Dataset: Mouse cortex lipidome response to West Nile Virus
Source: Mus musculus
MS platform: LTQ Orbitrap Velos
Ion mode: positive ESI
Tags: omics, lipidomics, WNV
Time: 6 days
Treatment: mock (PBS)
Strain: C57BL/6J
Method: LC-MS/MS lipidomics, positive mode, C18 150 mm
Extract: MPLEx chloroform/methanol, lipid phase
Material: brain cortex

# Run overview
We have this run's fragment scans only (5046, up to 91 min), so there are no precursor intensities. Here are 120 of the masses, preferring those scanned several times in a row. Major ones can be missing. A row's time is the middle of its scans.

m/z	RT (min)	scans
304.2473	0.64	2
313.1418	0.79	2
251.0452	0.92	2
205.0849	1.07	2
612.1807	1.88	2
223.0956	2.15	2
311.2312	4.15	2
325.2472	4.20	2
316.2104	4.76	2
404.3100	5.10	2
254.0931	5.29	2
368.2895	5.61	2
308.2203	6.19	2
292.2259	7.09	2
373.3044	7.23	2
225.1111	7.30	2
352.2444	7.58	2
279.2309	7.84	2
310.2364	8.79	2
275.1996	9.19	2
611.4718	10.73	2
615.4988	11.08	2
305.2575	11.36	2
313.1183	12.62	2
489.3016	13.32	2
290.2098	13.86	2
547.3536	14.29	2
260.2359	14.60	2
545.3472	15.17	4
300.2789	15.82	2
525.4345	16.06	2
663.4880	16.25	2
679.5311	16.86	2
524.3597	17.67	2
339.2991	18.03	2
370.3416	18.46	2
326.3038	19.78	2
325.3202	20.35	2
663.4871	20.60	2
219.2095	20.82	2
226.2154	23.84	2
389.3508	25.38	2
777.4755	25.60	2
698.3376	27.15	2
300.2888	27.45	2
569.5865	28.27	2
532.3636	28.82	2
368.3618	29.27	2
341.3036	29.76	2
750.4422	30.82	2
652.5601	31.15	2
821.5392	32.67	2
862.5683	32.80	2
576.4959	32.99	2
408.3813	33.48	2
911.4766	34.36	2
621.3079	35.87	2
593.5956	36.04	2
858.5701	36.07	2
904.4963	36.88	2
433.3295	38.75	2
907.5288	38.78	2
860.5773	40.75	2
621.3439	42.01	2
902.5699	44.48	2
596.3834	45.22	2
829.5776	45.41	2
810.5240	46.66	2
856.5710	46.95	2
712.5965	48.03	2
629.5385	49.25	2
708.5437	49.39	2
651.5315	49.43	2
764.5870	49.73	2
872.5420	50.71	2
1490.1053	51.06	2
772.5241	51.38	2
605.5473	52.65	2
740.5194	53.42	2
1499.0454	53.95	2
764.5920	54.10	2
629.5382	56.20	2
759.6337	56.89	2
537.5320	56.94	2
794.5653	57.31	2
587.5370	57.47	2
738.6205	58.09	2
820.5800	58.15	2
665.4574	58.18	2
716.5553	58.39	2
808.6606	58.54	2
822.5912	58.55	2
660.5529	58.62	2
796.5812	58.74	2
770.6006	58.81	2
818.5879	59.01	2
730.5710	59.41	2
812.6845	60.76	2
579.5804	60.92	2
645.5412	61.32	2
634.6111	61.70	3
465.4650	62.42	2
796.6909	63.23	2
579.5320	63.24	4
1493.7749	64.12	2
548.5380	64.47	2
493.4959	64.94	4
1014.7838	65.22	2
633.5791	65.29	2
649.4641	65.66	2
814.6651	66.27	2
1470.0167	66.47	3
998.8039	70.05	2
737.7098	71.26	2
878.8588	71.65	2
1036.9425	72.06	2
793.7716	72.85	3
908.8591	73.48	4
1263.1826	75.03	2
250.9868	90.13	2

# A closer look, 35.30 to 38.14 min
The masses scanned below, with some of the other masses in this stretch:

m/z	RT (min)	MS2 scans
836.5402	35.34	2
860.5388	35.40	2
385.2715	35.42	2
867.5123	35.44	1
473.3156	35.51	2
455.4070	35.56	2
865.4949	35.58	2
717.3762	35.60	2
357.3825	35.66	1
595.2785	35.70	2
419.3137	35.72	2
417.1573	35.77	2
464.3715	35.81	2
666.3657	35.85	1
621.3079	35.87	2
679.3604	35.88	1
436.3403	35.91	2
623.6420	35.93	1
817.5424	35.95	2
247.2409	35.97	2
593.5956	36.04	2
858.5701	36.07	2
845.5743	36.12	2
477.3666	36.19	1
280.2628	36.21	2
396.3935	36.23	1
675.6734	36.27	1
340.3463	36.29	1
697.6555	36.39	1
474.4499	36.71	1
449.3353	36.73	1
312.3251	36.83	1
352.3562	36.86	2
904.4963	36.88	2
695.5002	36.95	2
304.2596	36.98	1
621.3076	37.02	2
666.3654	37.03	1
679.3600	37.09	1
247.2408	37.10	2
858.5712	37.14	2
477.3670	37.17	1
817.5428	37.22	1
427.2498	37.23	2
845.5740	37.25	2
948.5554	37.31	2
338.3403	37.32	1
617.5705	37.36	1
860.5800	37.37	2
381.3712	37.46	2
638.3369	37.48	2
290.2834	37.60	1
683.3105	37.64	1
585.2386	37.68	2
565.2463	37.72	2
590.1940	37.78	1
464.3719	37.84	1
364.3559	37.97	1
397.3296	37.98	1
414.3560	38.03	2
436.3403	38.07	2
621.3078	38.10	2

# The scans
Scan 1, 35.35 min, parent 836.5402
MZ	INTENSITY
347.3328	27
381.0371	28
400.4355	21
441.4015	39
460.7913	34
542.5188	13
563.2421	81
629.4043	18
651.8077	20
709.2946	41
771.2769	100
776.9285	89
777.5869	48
The ion is C46H79NO10P+. This scan alone may not settle the call. Some main peaks are unassigned, so the spectrum may be mixed.

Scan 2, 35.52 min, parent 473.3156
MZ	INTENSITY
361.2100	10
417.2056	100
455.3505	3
Best ion formula, uncertain: C29H46O3P+. This scan alone may not settle the call. Some main peaks are unassigned, so the spectrum may be mixed.

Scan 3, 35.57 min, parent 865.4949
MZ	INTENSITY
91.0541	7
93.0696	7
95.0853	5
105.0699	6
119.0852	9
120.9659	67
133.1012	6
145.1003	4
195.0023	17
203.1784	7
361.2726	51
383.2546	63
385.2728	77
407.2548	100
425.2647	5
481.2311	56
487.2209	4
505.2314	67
Small ions: 133.1012 C10H13+, 119.0852 C9H11+, 105.0699 C8H9+, 95.0853 C7H11+, 93.0696 C7H9+, 91.0541 C7H7+.

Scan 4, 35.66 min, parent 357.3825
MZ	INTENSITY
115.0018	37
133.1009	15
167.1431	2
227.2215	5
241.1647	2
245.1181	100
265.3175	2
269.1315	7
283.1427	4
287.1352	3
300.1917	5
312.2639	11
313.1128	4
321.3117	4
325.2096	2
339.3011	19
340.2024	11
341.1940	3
Small ions: 133.1009 C10H13+, 115.0018 C4H3O4+.

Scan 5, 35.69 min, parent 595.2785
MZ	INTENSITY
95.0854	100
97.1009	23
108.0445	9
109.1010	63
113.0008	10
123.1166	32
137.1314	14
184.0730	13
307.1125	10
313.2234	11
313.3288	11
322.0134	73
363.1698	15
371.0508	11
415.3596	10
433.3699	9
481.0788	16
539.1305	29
Small ions: 123.1166 C9H15+, 109.1010 C8H13+, 108.0445 C6H6NO+, 97.1009 C7H13+, 95.0854 C7H11+.

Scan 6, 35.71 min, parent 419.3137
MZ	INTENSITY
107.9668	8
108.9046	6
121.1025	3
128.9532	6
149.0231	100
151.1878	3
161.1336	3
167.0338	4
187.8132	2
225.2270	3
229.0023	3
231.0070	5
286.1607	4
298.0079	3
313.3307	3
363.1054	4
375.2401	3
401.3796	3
Ion C26H43O4+, likely [M+H]+ of C26H42O4; structure open. Class: Benzene and substituted derivatives.
Assigned peaks:
  167.0338: C8H7O4+
  149.0231: C8H5O3+
Chance of each structure for C26H42O4 [M+H]+:
  Diisononyl phthalate, CC(C)CCCCCCOC(=O)c1ccccc1C(=O)OCCCCCCC(C)C, p=0.11
  Octyl decyl phthalate, CCCCCCCCCCOC(=O)c1ccccc1C(=O)OCCCCCCCC, p=0.07
  CCCCC(C)COC(=O)c1ccccc1C(=O)OCCC(C)CC(C)CCCC, p=0.06
  Dinonyl phthalate, CCCCCCCCCOC(=O)c1ccccc1C(=O)OCCCCCCCCC, p=0.06
  bis(2-ethylheptyl) benzene-1,2-dicarboxylate, CCCCCC(CC)COC(=O)c1ccccc1C(=O)OCC(CC)CCCCC, p=0.03
  other, p=0.67

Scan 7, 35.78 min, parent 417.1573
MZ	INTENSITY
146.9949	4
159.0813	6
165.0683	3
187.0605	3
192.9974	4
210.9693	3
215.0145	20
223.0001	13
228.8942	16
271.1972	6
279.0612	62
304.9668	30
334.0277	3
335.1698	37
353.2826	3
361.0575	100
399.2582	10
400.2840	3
Best ion formula, uncertain: C19H31O6P2+. This scan alone may not settle the call. Some main peaks are unassigned, so the spectrum may be mixed.

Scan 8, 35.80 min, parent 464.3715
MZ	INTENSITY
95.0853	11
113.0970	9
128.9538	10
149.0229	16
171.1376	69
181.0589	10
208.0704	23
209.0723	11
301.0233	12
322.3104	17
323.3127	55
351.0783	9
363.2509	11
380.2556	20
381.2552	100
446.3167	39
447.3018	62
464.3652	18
Small ions: 171.1376 C10H19O2+, 95.0853 C7H11+.

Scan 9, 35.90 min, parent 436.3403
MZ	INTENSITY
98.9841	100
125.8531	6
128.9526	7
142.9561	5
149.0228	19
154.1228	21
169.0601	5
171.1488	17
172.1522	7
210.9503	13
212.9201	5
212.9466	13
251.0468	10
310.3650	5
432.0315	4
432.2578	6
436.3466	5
Best ion formula, uncertain: C26H46NO4+. This scan alone may not settle the call. Some main peaks are unassigned, so the spectrum may be mixed.

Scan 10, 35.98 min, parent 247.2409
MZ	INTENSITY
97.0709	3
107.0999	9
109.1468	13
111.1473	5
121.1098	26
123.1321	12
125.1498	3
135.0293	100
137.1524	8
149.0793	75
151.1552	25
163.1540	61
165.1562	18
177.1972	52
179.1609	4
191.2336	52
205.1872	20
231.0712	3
The ion is C18H31+. This scan alone may not settle the call. Some main peaks are unassigned, so the spectrum may be mixed.

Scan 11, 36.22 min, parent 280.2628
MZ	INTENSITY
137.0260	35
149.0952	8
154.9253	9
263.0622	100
The ion is C18H34NO+. This scan alone may not settle the call. Some main peaks are unassigned, so the spectrum may be mixed.

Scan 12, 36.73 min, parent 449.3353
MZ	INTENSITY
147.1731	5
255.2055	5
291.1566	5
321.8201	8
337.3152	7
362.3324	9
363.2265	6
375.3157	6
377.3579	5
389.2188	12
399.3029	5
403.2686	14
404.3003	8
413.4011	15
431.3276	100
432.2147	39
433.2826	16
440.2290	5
Best ion formula, uncertain: C26H45N2O4+.
Assigned peaks:
  431.3276: C26H43N2O3+ (H2O lost)
  363.2265: C20H31N2O4+ (C6H14 lost)
  255.2055: C14H27N2O2+

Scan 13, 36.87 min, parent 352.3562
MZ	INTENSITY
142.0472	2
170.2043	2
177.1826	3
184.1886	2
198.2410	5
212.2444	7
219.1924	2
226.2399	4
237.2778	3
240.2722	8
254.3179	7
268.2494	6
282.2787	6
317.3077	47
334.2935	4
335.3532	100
Ion C23H46NO+, likely [M+H]+ of C23H45NO; structure open. This scan alone may not settle the call.
Assigned peaks:
  282.2787: C18H36NO+ (C5H10 lost)

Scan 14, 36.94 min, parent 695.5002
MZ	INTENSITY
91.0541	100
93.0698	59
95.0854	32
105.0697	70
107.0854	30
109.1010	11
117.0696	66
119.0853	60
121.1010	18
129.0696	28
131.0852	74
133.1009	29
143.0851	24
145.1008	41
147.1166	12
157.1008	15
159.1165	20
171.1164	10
Best ion formula, uncertain: C47H67O4+.
Assigned peaks:
  171.1164: C13H15+
  159.1165: C12H15+
  157.1008: C12H13+
  147.1166: C11H15+
  145.1008: C11H13+
  143.0851: C11H11+
  133.1009: C10H13+
  131.0852: C10H11+
  129.0696: C10H9+
  121.1010: C9H13+
  119.0853: C9H11+
  117.0696: C9H9+
  109.1010: C8H13+
  107.0854: C8H11+
  105.0697: C8H9+
  95.0854: C7H11+
  93.0698: C7H9+
  91.0541: C7H7+

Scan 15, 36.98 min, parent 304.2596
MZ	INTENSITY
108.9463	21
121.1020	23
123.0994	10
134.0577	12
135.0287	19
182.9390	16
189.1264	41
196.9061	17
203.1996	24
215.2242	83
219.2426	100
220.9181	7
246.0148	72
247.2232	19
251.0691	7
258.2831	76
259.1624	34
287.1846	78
The ion is C18H35NNaO+. This ion alone may not settle the call.

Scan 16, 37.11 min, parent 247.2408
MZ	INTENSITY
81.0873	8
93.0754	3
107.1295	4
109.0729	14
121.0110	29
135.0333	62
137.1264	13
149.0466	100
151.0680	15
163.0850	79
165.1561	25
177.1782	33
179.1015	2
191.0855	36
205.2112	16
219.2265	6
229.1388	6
The ion is C18H31+. This scan alone may not settle the call. Some main peaks are unassigned, so the spectrum may be mixed.

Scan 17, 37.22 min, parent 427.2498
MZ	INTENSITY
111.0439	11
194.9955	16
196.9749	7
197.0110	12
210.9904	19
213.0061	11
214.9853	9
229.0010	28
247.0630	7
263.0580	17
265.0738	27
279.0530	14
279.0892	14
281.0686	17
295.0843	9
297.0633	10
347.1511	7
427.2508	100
Small ions: 111.0439 C6H7O2+.

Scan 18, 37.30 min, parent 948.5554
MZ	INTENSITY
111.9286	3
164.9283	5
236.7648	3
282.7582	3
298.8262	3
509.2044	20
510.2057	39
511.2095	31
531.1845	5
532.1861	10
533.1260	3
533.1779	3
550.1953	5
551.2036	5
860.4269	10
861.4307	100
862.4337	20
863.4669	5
Best ion formula, uncertain: C51H83NO13P+. This ion alone may not settle the call. Some main peaks are unassigned, so the spectrum may be mixed.

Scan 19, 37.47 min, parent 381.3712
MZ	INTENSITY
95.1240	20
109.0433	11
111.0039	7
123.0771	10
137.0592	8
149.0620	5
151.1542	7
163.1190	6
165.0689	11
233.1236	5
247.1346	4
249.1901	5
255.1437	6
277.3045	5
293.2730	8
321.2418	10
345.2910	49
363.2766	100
The ion is C25H49O2+. This scan alone may not settle the call.

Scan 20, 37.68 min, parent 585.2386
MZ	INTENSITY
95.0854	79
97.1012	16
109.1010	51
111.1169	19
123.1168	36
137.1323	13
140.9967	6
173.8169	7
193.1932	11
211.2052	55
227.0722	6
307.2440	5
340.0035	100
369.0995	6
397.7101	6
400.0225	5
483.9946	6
Small ions: 137.1323 C10H17+, 123.1168 C9H15+, 111.1169 C8H15+, 109.1010 C8H13+, 97.1012 C7H13+, 95.0854 C7H11+.

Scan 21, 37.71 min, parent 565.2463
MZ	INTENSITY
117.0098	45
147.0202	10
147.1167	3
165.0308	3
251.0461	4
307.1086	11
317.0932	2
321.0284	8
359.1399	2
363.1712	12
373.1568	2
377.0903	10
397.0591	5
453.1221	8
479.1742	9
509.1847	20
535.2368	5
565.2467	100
Mass differences fit CH2O to 535.2368, C4H8 to 509.1847. Small ions: 147.1167 C11H15+.

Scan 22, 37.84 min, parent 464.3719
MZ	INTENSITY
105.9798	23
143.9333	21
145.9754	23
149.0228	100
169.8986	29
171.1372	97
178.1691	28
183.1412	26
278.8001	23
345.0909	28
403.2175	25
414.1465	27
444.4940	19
The ion is C28H50NO4+.

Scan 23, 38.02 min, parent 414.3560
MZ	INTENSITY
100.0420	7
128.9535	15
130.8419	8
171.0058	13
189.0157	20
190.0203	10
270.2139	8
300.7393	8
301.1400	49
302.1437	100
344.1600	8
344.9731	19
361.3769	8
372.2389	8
Best ion formula, uncertain: C24H48NO4+. This ion alone may not settle the call.

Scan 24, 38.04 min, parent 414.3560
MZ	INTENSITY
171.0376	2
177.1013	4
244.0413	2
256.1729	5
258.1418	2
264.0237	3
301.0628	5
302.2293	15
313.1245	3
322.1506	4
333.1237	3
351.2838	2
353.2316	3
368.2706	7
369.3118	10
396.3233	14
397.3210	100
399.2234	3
Best ion formula, uncertain: C24H48NO4+. This ion alone may not settle the call.

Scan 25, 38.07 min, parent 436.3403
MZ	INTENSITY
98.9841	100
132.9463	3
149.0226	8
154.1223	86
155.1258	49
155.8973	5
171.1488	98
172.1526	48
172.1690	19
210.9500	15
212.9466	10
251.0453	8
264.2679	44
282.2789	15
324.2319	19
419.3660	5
Best ion formula, uncertain: C26H46NO4+. This scan alone may not settle the call. Some main peaks are unassigned, so the spectrum may be mixed.

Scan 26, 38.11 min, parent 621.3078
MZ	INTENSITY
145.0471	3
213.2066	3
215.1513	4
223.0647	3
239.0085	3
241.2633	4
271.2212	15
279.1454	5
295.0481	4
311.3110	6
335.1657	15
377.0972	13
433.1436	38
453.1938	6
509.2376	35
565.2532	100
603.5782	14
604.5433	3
The ion is C33H51O7P2+. This scan alone may not settle the call.

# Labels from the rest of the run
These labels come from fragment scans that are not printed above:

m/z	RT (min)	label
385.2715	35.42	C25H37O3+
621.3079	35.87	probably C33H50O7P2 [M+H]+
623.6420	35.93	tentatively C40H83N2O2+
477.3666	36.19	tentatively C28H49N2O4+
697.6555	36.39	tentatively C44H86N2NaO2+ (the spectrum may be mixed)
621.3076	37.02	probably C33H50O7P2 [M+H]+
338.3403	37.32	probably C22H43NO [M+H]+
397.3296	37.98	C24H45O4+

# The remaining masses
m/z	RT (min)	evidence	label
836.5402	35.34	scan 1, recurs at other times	probably C46H79NO10P+ (the spectrum may be mixed) (perhaps background, or a peak's tail)
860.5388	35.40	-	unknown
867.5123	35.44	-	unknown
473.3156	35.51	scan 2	tentatively C29H46O3P+ (the spectrum may be mixed)
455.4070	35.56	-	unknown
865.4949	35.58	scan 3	unknown
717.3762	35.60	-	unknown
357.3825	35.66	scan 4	unknown
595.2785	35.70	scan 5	unknown
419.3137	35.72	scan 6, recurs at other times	probably C26H42O4 [M+H]+ (perhaps background, or a peak's tail)
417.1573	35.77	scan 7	tentatively C19H31O6P2+ (the spectrum may be mixed)
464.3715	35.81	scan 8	unknown
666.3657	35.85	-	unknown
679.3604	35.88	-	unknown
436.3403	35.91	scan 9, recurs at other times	tentatively C26H46NO4+ (the spectrum may be mixed) (perhaps background, or a peak's tail)
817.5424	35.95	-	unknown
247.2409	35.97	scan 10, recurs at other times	probably C18H31+ (the spectrum may be mixed) (perhaps background, or a peak's tail)
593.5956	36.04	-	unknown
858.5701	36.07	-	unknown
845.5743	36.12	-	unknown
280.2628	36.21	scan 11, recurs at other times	probably C18H34NO+ (the spectrum may be mixed) (perhaps background, or a peak's tail)
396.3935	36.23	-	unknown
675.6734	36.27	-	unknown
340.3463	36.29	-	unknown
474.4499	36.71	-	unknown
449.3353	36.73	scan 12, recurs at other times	tentatively C26H45N2O4+ (perhaps background, or a peak's tail)
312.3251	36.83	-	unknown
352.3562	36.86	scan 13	probably C23H45NO [M+H]+
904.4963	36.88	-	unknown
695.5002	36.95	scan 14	tentatively C47H67O4+
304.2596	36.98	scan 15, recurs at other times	probably C18H35NNaO+ (perhaps background, or a peak's tail)
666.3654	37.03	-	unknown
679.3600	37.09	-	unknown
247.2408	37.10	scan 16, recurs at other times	probably C18H31+ (the spectrum may be mixed) (perhaps background, or a peak's tail)
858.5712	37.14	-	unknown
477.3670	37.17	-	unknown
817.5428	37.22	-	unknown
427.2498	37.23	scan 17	unknown
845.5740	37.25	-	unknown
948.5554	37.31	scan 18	tentatively C51H83NO13P+ (the spectrum may be mixed)
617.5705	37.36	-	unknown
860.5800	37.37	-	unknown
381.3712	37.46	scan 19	probably C25H49O2+
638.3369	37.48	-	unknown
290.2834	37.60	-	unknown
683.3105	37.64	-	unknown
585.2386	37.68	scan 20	unknown
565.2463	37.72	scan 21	unknown
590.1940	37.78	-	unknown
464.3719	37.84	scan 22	probably C28H50NO4+
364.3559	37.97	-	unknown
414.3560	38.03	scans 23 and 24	tentatively C24H48NO4+
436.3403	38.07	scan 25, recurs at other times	tentatively C26H46NO4+ (the spectrum may be mixed) (perhaps background, or a peak's tail)
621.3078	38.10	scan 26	probably C33H51O7P2+